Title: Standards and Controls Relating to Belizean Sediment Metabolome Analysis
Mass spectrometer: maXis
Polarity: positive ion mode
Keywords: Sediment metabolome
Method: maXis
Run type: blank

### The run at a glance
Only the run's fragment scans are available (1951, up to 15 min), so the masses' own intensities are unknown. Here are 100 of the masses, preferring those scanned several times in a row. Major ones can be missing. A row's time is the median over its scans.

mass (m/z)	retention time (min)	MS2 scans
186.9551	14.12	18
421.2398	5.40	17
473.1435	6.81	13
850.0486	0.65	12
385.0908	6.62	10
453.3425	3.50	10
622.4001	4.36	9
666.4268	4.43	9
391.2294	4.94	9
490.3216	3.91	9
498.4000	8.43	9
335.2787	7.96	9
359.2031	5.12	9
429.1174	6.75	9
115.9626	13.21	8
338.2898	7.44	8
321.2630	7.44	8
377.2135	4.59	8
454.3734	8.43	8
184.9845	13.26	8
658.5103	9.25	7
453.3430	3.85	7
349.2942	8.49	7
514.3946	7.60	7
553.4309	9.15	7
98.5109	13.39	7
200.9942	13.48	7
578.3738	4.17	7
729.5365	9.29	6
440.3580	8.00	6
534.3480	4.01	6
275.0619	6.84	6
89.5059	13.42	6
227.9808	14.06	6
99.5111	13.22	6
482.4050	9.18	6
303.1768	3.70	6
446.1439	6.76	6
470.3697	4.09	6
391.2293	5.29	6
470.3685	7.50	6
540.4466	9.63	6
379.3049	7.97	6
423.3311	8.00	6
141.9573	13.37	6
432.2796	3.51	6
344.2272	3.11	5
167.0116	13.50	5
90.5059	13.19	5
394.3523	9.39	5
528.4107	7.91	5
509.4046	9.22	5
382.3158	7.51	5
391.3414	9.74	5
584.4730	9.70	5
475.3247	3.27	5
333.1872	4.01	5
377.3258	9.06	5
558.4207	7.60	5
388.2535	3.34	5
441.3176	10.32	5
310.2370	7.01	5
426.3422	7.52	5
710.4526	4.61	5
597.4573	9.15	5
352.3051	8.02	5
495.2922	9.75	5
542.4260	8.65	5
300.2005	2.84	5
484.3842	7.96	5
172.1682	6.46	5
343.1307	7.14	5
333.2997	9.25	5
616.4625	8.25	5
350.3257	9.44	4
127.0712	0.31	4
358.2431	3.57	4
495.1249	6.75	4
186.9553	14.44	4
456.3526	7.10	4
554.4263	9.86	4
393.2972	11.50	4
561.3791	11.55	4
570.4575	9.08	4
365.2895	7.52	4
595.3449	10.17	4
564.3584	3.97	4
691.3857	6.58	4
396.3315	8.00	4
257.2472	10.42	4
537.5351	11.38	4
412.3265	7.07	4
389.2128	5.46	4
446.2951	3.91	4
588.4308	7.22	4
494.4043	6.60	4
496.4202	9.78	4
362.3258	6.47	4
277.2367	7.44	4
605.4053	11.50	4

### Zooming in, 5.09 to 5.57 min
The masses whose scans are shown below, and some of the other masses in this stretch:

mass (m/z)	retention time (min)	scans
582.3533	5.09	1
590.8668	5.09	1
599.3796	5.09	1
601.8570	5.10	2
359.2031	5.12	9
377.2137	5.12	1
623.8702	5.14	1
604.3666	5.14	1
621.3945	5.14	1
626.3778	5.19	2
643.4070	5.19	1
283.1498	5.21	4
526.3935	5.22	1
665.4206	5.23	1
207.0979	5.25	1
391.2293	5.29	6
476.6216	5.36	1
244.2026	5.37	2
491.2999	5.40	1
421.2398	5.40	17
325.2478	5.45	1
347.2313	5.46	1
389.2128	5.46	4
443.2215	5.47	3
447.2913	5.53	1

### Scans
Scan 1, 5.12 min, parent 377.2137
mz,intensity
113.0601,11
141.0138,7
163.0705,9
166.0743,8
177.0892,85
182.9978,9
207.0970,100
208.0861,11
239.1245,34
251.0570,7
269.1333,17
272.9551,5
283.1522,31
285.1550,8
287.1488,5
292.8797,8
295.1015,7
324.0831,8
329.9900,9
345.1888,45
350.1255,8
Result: [M+H]+ of C14H28N6O6, probably COCN(CO)c1nc(N(COC)COC)nc(N(COC)COC)n1. This scan alone may not settle the call. Confidence 0.88.
Candidates for C14H28N6O6 [M+H]+, with the chance of each:
88% COCN(CO)c1nc(N(COC)COC)nc(N(COC)COC)n1
12% none of these
Peak formulas, by exact mass:
163.0705 C5H11N2O4+
239.1245 C11H17N3O3+•

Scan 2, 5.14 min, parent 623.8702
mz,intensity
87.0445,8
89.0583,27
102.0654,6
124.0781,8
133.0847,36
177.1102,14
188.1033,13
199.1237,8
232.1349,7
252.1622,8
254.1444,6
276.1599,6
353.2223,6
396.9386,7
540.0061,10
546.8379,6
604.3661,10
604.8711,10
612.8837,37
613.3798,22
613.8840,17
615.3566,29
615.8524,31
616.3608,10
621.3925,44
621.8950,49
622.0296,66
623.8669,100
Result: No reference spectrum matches. No confident formula. By mass alone: 133.0847 C6H13O3+, 102.0654 C3H8N3O+. Often a marker: 133.0847 (polyethylene glycol unit); isomers are possible.

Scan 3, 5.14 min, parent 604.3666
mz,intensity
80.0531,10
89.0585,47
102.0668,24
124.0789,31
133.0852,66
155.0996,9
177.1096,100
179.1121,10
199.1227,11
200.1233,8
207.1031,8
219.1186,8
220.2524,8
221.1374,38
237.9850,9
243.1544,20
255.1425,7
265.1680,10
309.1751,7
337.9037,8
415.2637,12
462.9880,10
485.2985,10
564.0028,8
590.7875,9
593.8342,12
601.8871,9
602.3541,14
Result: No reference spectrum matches. No confident formula. By mass alone: 133.0852 C6H13O3+, 89.0585 C4H9O2+. Often a marker: 133.0852 (polyethylene glycol unit), 89.0585 (polyethylene glycol unit); isomers are possible.

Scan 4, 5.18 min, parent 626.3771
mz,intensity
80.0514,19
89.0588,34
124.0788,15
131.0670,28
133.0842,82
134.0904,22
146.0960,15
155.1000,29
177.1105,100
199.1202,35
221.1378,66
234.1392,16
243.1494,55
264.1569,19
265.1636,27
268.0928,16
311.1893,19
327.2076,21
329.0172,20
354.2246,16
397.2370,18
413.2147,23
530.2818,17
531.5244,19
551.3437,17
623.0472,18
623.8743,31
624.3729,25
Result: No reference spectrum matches. No confident formula. Losses from the precursor: C2H5NO2 to 551.3437. By mass alone: 146.0960 C10H12N+, 89.0588 C4H9O2+. Often a marker: 89.0588 (polyethylene glycol unit); isomers are possible.

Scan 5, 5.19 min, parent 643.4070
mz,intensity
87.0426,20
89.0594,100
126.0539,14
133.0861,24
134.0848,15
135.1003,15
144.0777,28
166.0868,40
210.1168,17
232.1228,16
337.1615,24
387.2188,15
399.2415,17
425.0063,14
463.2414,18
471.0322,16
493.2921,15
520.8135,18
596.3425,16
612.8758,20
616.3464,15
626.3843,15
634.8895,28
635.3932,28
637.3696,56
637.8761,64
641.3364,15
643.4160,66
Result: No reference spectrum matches. No confident formula. By mass alone: 135.1003 C6H15O3+, 126.0539 C6H8NO2+, 89.0594 C4H9O2+. Often a marker: 89.0594 (polyethylene glycol unit); isomers are possible.

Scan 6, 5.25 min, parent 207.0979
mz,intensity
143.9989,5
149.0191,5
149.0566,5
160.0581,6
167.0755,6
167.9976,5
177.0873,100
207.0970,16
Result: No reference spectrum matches. No confident formula. Losses from the precursor: CH2O to 177.0873.

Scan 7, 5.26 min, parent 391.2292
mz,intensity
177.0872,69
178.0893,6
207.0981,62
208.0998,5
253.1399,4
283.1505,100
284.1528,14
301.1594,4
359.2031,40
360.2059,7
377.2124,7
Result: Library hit: Hexa(methoxymethyl)melamine; C15H30N6O6; [M+H]+; COCN(COC)c1nc(N(COC)COC)nc(N(COC)COC)n1.
Peak formulas, by exact mass:
177.0872 C7H9N6+
207.0981 C8H11N6O+
283.1505 C13H21N3O4+•
301.1594 C11H21N6O4+
377.2124 C14H29N6O6+

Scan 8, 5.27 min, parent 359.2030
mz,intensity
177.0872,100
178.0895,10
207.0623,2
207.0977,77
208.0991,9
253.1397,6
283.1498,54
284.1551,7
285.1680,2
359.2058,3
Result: Elutes with scan 1, and the two masses fit one molecule, C14H28N6O6, as [M+H]+ there and [M+H-H2O]+ here. The ion is then C14H27N6O5+.
Peak formulas, by exact mass:
177.0872 C7H9N6+
253.1397 C10H17N6O2+
283.1498 C11H19N6O3+

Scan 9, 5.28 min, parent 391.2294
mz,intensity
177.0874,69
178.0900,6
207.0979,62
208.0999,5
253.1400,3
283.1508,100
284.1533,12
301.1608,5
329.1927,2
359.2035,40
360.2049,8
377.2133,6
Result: Level 2: Hexa(methoxymethyl)melamine | C15H30N6O6 | [M+H]+ | COCN(COC)c1nc(N(COC)COC)nc(N(COC)COC)n1.
Peak formulas, by exact mass:
177.0874 C7H9N6+
207.0979 C8H11N6O+
283.1508 C13H21N3O4+•
301.1608 C11H21N6O4+
377.2133 C14H29N6O6+

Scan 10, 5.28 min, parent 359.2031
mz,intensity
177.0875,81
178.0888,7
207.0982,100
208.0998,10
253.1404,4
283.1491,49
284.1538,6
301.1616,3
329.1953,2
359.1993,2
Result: Comes out with scan 1, and together they fit one molecule, C14H28N6O6, as [M+H]+ there and [M+H-H2O]+ here. That would make the ion C14H27N6O5+.
Peak formulas, by exact mass:
177.0875 C7H9N6+
207.0982 C10H13N3O2+•
283.1491 C11H19N6O3+
359.1993 C14H27N6O5+ (precursor)

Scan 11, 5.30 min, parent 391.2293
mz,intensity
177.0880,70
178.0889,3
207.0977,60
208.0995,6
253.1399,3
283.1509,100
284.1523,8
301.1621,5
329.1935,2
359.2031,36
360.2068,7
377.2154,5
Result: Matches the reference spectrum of Hexa(methoxymethyl)melamine. Formula C15H30N6O6, ion [M+H]+, structure COCN(COC)c1nc(N(COC)COC)nc(N(COC)COC)n1.
Peak formulas, by exact mass:
177.0880 C7H9N6+
207.0977 C8H11N6O+
283.1509 C13H21N3O4+•

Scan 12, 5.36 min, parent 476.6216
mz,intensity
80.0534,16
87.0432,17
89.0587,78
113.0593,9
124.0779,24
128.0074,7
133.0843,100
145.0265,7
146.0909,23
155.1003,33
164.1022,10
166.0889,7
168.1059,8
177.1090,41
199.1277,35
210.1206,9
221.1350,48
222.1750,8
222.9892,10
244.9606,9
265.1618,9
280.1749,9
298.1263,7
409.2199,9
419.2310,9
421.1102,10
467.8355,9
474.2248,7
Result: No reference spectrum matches. No confident formula. By mass alone: 146.0909 C5H12N3O2+, 113.0593 C6H9O2+, 89.0587 C4H9O2+, 87.0432 C4H7O2+. Often a marker: 89.0587 (polyethylene glycol unit); isomers are possible.

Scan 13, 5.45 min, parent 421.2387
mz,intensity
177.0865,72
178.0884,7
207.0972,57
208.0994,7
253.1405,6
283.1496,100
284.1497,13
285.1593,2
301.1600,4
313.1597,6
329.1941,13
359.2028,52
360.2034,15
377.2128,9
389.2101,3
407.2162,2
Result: [M+H]+ of C16H32N6O7, probably COCOCN(COC)c1nc(N(COC)COC)nc(N(COC)COC)n1. Confidence 0.74. Likely class: Organonitrogen compounds.
Candidates for C16H32N6O7 [M+H]+, with the chance of each:
74% COCOCN(COC)c1nc(N(COC)COC)nc(N(COC)COC)n1
26% none of these
Peak formulas, by exact mass:
207.0972 C8H11N6O+
283.1496 C13H21N3O4+•
301.1600 C11H21N6O4+

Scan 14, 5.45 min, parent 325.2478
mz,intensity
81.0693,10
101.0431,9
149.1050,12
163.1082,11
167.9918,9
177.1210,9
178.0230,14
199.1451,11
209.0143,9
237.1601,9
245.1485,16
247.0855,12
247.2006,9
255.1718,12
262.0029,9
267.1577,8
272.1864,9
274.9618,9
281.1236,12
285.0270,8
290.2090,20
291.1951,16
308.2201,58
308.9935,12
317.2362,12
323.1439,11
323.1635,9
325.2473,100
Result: Composition C18H33N2O3+; not identified further.

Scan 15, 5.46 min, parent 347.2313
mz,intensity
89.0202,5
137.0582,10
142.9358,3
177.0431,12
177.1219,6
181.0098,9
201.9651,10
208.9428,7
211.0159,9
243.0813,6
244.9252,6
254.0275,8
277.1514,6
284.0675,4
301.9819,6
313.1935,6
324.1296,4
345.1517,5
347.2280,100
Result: Composition C18H32N2NaO3+; not identified further. This ion alone may not settle the call.

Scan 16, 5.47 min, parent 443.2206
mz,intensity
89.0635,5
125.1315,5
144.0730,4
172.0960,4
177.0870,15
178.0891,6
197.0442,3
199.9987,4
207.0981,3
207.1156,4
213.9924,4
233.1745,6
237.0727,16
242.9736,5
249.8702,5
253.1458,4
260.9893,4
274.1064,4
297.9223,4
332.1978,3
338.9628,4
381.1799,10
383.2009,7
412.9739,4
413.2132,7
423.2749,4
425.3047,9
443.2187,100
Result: Elutes with scan 13, and the two masses fit one molecule, C16H32N6O7, as [M+H]+ there and [M+Na]+ here. That would make the ion C16H32N6NaO7+.

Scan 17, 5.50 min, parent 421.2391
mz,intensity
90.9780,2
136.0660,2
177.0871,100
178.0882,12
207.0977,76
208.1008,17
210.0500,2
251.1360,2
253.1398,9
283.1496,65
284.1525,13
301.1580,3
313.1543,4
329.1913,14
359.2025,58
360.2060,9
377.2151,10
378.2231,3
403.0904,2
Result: [M+H]+ of C16H32N6O7, probably COCOCN(COC)c1nc(N(COC)COC)nc(N(COC)COC)n1. Confidence 0.74. Likely class: Organonitrogen compounds.
Candidates for C16H32N6O7 [M+H]+, with the chance of each:
74% COCOCN(COC)c1nc(N(COC)COC)nc(N(COC)COC)n1
26% none of these
Peak formulas, by exact mass:
177.0871 C7H9N6+
207.0977 C8H11N6O+
283.1496 C13H21N3O4+•
329.1913 C13H25N6O4+

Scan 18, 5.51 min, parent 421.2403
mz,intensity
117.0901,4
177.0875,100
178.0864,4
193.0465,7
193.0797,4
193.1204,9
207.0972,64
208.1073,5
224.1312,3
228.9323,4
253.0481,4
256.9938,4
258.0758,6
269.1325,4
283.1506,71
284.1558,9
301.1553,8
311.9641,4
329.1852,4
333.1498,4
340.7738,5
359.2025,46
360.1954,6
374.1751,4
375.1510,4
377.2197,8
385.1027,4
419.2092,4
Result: [M+H]+ of C16H32N6O7, probably COCOCN(COC)c1nc(N(COC)COC)nc(N(COC)COC)n1. Confidence 0.72.
Candidates for C16H32N6O7 [M+H]+, with the chance of each:
72% COCOCN(COC)c1nc(N(COC)COC)nc(N(COC)COC)n1
28% none of these
Peak formulas, by exact mass:
177.0875 C7H9N6+
193.1204 C12H17O2+
207.0972 C8H11N6O+
208.1073 C10H14N3O2+
269.1325 C9H21N2O7+
283.1506 C13H21N3O4+•
333.1498 C11H21N6O6+

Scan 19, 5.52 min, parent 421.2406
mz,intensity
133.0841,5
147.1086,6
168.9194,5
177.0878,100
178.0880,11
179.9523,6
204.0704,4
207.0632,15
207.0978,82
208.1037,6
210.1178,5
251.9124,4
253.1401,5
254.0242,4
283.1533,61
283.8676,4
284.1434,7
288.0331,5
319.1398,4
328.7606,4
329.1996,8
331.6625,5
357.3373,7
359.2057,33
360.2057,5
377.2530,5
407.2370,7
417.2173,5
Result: [M+H]+ of C16H32N6O7, probably COCOCN(COC)c1nc(N(COC)COC)nc(N(COC)COC)n1. Confidence 0.71.
Candidates for C16H32N6O7 [M+H]+, with the chance of each:
71% COCOCN(COC)c1nc(N(COC)COC)nc(N(COC)COC)n1
29% none of these
Peak formulas, by exact mass:
133.0841 C6H13O3+
177.0878 C7H9N6+
204.0704 C5H10N5O4+
207.0632 C11H11O4+
207.0978 C8H11N6O+
210.1178 C5H16N5O4+
284.1434 C9H22N3O7+
329.1996 C11H29N4O7+

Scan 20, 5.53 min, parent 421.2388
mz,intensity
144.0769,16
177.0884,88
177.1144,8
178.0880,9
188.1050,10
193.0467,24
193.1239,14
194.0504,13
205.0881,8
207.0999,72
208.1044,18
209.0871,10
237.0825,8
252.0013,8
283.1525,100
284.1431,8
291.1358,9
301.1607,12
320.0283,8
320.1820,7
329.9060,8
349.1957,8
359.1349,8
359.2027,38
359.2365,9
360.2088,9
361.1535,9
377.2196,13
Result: Best ion formula, uncertain: C16H33N6O7+. This scan alone may not settle the call. Confidence 0.74.
Candidates for C16H32N6O7 [M+H]+, with the chance of each:
24% COCOCN(COC)c1nc(N(COC)COC)nc(N(COC)COC)n1
76% none of these
Peak formulas, by exact mass:
177.0884 C9H11N3O+•
188.1050 C12H14NO+
193.0467 C8H7N3O3+•
207.0999 C12H15O3+
209.0871 C5H13N4O5+
284.1431 C9H22N3O7+
301.1607 C11H21N6O4+
359.2365 C15H31N6O4+

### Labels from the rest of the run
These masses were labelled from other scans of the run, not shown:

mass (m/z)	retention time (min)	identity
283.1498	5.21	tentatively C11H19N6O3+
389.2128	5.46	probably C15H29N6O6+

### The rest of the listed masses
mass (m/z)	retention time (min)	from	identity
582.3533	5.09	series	likely an ethoxylated polymer, one of a series with steps of C2H4O
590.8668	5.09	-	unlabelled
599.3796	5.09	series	likely an ethoxylated polymer, one of a series with steps of C2H4O
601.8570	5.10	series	likely an ethoxylated polymer, one of a series with steps of C2H4O
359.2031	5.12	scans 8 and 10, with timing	probably [M+H-H2O]+ of the molecule that gives 377.2137 (likely COCN(CO)c1nc(N(COC)COC)nc(N(COC)COC)n1), usually a lab contaminant
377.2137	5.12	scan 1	likely COCN(CO)c1nc(N(COC)COC)nc(N(COC)COC)n1, C14H28N6O6 [M+H]+, usually a lab contaminant
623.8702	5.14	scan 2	unlabelled
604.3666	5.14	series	likely an ethoxylated polymer, one of a series with steps of C2H4O
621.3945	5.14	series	likely an ethoxylated polymer, one of a series with steps of C2H4O
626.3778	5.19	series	likely an ethoxylated polymer, one of a series with steps of C2H4O
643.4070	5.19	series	likely an ethoxylated polymer, one of a series with steps of C2H4O
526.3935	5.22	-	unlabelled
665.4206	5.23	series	likely an ethoxylated polymer, one of a series with steps of C2H4O
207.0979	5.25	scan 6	unlabelled
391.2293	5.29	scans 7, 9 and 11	putatively Hexa(methoxymethyl)melamine, C15H30N6O6 [M+H]+, usually a lab contaminant
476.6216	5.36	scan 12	unlabelled
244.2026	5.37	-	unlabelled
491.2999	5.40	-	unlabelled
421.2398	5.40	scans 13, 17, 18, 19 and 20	likely COCOCN(COC)c1nc(N(COC)COC)nc(N(COC)COC)n1, C16H32N6O7 [M+H]+, usually a lab contaminant
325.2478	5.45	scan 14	probably C18H33N2O3+
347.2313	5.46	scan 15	probably C18H32N2NaO3+
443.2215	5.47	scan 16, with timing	probably [M+Na]+ of the molecule that gives 421.2398 (likely COCOCN(COC)c1nc(N(COC)COC)nc(N(COC)COC)n1), usually a lab contaminant
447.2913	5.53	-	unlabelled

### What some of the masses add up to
- At 5.12 min, 2 masses probably come from one molecule, likely COCN(CO)c1nc(N(COC)COC)nc(N(COC)COC)n1 (C14H28N6O6), usually a lab contaminant: 377.2137 [M+H]+ and 359.2031 [M+H-H2O]+.
- At 5.40 min, 2 masses probably come from one molecule, likely COCOCN(COC)c1nc(N(COC)COC)nc(N(COC)COC)n1 (C16H32N6O7), usually a lab contaminant: 421.2398 [M+H]+ and 443.2215 [M+Na]+.